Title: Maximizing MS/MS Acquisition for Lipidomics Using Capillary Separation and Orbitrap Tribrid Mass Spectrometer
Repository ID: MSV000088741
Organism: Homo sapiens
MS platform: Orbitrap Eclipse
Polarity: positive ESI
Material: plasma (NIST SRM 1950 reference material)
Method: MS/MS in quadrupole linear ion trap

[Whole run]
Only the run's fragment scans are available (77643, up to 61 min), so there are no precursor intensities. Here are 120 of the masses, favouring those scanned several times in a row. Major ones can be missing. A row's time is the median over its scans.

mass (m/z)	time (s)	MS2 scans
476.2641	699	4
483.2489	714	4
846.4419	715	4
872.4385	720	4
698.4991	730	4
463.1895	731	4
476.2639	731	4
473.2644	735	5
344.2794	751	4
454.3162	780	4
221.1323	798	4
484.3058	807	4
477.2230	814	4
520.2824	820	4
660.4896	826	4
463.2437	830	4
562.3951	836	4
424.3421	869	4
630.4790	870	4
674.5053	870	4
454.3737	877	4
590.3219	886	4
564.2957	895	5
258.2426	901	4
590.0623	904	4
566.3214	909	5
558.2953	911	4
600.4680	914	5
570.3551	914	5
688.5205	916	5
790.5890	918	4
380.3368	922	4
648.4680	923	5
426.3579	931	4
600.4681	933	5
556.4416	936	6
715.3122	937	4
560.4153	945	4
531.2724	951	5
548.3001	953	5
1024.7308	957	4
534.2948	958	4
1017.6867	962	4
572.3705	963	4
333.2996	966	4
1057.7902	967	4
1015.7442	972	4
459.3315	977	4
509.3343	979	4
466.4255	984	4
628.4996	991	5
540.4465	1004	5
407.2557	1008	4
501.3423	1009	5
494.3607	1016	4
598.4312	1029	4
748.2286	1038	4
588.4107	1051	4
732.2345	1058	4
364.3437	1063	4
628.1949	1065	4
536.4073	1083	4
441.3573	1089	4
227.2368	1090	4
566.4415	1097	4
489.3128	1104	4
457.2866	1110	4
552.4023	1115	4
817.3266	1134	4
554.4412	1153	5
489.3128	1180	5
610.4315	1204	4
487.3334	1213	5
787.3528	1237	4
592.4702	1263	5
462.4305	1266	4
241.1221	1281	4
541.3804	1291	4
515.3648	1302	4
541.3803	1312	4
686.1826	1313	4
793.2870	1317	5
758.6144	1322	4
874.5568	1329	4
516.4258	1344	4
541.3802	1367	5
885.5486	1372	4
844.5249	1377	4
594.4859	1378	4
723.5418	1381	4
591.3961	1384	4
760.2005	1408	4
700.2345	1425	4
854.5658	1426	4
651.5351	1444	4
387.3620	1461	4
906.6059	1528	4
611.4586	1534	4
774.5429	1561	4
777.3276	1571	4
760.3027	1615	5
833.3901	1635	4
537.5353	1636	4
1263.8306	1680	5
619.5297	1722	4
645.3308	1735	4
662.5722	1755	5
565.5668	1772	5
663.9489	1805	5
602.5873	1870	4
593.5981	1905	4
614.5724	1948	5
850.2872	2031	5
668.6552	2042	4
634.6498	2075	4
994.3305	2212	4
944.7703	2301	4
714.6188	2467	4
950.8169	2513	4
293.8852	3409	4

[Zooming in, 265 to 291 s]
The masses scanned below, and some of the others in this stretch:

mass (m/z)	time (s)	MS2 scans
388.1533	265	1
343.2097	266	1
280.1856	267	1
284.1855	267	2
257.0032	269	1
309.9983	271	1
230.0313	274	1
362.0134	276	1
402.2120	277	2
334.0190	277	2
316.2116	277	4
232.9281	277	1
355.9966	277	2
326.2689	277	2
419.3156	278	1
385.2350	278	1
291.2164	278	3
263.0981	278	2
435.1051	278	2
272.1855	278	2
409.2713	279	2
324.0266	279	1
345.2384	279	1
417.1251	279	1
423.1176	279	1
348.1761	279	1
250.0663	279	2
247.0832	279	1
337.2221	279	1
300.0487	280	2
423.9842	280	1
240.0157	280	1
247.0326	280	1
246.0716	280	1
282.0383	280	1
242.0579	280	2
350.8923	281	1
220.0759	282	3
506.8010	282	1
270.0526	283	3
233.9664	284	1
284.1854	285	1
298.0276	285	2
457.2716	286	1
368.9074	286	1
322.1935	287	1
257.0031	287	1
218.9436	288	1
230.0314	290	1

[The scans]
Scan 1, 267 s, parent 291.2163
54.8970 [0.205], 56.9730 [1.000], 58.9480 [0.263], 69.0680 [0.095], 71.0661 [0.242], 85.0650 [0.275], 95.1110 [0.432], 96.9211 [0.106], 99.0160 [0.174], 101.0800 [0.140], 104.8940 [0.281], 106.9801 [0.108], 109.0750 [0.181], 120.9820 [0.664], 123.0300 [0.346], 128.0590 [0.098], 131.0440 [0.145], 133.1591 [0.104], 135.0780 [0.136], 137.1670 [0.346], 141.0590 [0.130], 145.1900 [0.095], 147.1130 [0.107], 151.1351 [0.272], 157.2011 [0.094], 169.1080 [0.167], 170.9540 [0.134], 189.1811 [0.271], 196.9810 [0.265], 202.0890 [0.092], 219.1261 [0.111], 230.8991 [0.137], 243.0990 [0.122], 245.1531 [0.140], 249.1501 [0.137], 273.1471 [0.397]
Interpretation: Unknown.

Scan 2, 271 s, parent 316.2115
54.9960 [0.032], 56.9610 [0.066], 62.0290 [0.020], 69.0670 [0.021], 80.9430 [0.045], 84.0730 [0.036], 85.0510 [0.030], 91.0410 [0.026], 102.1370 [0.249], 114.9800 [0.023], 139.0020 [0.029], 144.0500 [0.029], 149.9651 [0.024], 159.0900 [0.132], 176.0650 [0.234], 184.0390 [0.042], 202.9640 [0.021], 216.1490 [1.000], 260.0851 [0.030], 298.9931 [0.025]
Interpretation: Composition C16H30NO5+; not identified further. This scan alone may not settle the call.

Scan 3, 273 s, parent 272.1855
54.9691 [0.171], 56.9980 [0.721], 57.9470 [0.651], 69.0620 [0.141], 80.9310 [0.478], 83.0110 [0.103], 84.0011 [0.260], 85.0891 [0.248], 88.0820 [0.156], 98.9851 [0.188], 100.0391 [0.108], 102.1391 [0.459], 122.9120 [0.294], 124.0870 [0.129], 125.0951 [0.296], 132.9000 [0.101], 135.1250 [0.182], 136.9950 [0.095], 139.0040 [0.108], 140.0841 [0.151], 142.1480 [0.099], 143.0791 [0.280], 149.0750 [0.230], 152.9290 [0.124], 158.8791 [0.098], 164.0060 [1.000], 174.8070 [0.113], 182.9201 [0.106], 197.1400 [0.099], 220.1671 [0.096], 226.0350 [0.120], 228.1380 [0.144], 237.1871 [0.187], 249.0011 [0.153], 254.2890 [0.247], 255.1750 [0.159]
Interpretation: Tentative composition C14H26NO4+. Some main peaks are unassigned, so the spectrum may be mixed.

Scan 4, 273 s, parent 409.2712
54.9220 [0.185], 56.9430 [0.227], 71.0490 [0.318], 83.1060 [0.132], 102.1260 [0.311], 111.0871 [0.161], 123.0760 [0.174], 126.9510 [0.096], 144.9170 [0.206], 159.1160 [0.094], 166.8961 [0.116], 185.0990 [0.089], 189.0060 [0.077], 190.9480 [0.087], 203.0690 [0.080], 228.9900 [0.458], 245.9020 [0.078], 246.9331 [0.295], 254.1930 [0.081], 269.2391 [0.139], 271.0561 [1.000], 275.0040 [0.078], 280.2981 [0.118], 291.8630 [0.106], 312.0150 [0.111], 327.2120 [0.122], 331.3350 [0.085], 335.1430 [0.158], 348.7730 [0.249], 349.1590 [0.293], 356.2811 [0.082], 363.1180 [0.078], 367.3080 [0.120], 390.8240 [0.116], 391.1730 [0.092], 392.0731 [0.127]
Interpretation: No confident match or formula.

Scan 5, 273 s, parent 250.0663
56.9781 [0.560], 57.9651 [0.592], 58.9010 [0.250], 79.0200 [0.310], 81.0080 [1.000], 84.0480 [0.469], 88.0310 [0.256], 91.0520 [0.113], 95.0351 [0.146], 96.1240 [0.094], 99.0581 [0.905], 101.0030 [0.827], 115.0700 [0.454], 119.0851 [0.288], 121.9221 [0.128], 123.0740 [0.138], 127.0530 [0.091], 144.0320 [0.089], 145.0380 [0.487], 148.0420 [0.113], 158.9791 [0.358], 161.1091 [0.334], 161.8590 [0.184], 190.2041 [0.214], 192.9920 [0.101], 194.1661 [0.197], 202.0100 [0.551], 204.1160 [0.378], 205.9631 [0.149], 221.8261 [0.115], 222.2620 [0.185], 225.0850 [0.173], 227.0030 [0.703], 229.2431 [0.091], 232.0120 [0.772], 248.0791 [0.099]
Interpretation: No annotation.

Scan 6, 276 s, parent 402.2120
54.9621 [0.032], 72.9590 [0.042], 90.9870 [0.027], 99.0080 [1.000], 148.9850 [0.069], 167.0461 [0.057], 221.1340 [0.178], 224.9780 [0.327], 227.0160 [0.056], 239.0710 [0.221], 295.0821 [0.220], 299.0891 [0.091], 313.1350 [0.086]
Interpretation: Reads as siloxane background ion. This scan alone may not settle the call. Confidence 0.93.

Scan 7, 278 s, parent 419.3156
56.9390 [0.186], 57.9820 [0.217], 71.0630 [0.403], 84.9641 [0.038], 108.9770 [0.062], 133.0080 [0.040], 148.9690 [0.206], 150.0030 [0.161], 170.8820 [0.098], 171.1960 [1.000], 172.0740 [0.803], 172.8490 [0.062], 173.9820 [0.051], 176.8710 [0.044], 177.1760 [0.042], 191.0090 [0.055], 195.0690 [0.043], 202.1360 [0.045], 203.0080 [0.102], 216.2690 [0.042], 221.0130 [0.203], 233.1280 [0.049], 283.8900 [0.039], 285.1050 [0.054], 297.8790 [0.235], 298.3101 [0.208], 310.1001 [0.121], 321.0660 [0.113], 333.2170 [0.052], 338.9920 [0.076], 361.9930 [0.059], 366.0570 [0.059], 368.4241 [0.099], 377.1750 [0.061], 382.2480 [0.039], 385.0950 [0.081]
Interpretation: Tentative composition C26H43O4+. This scan alone may not settle the call. Some main peaks are unassigned, so the spectrum may be mixed.

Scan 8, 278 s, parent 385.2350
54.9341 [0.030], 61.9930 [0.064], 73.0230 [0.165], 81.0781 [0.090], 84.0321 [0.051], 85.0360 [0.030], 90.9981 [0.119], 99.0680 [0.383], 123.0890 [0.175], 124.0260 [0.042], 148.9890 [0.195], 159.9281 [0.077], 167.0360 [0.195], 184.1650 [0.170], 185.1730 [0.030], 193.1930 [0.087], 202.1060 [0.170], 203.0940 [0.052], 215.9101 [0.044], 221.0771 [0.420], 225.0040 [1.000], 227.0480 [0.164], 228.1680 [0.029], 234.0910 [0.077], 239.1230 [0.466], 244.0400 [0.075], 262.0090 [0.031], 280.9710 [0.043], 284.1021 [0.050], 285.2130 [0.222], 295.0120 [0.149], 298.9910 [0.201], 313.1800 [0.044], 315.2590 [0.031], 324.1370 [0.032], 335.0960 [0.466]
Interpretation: Tentative composition C22H34NaO4+. Another ion of the same compound would help confirm this. Some main peaks are unassigned, so the spectrum may be mixed.

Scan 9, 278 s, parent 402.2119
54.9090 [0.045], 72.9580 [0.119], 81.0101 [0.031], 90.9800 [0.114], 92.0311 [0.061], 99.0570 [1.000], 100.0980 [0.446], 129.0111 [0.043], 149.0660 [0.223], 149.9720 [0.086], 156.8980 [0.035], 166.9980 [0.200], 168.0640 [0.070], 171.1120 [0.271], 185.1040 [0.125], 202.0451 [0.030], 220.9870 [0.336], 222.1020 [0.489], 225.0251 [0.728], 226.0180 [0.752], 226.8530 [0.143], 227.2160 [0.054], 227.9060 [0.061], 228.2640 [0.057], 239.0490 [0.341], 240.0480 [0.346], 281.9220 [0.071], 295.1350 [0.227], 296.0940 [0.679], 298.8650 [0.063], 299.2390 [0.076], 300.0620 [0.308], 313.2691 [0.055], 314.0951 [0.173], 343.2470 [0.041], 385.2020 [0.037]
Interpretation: Reads as siloxane background ion. This scan alone may not settle the call. Confidence 0.93.

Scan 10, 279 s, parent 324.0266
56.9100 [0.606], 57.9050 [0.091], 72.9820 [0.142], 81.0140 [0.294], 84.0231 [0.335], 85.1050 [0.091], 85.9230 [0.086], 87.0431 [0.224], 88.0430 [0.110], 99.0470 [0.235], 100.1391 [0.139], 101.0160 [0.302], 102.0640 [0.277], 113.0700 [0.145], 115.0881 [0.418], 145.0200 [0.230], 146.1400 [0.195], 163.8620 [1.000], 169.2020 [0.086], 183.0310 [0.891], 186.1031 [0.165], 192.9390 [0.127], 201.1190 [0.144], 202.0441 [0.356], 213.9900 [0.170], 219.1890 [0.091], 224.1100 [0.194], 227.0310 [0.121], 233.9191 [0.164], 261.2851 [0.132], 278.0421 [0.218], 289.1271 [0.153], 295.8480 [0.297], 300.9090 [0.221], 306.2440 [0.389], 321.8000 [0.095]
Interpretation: Unknown.

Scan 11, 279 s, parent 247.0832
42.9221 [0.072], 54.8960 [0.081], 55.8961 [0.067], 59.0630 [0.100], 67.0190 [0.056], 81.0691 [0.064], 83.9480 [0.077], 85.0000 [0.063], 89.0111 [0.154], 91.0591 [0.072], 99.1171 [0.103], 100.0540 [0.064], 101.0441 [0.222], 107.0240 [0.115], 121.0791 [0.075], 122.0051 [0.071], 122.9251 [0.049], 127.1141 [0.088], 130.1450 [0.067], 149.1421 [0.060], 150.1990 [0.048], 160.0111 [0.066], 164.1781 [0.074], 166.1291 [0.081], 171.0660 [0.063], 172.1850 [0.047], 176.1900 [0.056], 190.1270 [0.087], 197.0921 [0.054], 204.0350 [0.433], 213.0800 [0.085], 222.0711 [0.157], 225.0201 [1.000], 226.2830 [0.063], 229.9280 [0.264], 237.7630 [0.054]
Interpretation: No confident match or formula.

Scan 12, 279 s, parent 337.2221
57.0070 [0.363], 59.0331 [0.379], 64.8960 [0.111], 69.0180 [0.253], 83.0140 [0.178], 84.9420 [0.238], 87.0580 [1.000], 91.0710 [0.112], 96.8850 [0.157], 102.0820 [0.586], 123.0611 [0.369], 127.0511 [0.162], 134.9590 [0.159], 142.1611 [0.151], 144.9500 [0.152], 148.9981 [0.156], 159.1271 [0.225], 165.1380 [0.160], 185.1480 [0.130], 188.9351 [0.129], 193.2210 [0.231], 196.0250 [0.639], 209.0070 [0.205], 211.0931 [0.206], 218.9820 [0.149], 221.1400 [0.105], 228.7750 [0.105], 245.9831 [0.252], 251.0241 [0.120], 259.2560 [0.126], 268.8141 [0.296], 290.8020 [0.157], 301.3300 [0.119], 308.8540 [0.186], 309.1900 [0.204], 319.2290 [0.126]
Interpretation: Precursor loses C2H4 to 309.1900.

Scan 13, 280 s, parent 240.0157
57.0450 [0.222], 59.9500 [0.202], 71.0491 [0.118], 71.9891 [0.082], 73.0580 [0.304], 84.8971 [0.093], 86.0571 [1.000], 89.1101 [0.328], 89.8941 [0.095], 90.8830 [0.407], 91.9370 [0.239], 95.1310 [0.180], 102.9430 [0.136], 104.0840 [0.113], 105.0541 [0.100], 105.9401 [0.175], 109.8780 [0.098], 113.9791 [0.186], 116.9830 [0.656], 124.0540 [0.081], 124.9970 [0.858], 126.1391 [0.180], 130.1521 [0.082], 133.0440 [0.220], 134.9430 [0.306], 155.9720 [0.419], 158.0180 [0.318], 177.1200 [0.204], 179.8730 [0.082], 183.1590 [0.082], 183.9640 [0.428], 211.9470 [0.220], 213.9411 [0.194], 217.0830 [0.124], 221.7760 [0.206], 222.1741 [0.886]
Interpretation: Unassigned.

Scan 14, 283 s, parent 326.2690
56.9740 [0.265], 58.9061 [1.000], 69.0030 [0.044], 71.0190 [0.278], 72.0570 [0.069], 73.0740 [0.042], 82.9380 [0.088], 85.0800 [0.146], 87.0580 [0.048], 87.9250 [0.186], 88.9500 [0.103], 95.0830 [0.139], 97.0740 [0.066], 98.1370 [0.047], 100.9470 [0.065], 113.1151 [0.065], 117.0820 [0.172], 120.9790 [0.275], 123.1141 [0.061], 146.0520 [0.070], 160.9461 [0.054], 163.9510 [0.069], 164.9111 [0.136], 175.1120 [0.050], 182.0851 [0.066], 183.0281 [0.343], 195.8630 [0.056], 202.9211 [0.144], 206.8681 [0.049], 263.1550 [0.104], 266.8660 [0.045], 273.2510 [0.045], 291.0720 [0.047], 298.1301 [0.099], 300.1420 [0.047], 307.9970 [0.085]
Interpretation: Tentative composition C19H36NO3+. Some main peaks are unassigned, so the spectrum may be mixed.

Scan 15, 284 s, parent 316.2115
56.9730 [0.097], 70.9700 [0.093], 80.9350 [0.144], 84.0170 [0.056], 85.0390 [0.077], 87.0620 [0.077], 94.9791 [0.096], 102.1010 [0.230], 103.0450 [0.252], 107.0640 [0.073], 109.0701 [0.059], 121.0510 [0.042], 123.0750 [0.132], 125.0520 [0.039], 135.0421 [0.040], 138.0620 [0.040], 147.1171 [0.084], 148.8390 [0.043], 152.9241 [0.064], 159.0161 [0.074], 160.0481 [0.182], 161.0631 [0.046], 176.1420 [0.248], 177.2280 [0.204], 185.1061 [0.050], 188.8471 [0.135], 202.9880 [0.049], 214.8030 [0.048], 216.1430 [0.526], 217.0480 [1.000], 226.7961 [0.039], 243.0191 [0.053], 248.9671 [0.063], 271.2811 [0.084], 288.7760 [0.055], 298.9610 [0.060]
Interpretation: Composition C16H30NO5+; not identified further. This scan alone may not settle the call. Some main peaks are unassigned, so the spectrum may be mixed.

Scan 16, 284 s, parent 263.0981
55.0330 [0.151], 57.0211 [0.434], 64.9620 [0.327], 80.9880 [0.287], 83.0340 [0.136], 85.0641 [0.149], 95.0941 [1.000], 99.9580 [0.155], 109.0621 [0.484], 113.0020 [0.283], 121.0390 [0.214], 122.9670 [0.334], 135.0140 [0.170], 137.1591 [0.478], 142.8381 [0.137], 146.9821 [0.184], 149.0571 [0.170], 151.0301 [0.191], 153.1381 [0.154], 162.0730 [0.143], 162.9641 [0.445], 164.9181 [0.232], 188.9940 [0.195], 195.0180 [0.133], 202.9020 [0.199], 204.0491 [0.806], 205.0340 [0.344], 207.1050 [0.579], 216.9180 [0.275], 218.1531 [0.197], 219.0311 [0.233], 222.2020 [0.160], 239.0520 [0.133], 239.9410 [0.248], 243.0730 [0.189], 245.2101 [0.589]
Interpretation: Precursor loses C6H12O6 to 83.0340.

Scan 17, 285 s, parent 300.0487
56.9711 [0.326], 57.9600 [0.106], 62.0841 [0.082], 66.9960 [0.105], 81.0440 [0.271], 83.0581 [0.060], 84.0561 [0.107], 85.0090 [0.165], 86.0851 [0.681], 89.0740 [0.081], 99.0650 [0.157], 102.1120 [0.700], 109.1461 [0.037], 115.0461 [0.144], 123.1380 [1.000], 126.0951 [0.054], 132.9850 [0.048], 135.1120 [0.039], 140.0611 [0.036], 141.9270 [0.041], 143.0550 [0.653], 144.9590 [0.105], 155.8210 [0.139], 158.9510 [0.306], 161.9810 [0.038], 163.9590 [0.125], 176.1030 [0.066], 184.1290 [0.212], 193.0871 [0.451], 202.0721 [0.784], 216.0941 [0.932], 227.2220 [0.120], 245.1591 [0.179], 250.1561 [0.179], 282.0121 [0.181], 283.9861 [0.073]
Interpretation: Precursor loses H3PO4 to 202.0721.

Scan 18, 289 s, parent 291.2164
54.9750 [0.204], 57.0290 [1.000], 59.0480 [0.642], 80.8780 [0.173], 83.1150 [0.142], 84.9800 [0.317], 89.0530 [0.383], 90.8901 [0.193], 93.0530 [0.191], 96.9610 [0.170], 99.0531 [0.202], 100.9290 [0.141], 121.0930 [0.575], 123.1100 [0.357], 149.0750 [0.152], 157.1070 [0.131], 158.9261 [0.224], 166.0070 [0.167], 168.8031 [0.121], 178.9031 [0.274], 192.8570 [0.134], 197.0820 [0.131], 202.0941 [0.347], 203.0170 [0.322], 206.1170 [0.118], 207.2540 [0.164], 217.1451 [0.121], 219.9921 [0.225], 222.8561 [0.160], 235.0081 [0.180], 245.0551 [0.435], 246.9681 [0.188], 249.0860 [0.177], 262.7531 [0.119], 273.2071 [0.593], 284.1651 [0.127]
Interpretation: No annotation.

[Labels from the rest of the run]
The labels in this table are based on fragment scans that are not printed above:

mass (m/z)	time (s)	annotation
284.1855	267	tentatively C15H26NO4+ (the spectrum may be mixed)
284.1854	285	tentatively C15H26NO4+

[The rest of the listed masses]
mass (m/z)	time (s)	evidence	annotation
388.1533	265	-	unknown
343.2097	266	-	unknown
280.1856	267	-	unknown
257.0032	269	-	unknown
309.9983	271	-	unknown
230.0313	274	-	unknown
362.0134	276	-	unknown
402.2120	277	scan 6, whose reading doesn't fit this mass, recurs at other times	unknown (perhaps background, or a peak's tail)
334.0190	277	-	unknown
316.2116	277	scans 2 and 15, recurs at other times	probably C16H30NO5+ (perhaps background, or a peak's tail)
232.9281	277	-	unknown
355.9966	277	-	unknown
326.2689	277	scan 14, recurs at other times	tentatively C19H36NO3+ (the spectrum may be mixed) (perhaps background, or a peak's tail)
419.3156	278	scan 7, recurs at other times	tentatively C26H43O4+ (the spectrum may be mixed) (perhaps background, or a peak's tail)
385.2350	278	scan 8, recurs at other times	tentatively C22H34NaO4+ (the spectrum may be mixed) (perhaps background, or a peak's tail)
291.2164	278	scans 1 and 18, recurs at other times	unknown (perhaps background, or a peak's tail)
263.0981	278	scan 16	unknown
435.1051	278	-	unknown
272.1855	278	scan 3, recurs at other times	tentatively C14H26NO4+ (the spectrum may be mixed) (perhaps background, or a peak's tail)
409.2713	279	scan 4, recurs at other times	unknown (perhaps background, or a peak's tail)
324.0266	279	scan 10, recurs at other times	unknown (perhaps background, or a peak's tail)
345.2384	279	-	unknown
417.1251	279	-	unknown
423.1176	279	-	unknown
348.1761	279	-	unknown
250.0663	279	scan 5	unknown
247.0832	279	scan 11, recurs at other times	unknown (perhaps background, or a peak's tail)
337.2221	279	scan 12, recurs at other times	unknown (perhaps background, or a peak's tail)
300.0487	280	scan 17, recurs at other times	unknown (perhaps background, or a peak's tail)
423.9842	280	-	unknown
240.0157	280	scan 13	unknown
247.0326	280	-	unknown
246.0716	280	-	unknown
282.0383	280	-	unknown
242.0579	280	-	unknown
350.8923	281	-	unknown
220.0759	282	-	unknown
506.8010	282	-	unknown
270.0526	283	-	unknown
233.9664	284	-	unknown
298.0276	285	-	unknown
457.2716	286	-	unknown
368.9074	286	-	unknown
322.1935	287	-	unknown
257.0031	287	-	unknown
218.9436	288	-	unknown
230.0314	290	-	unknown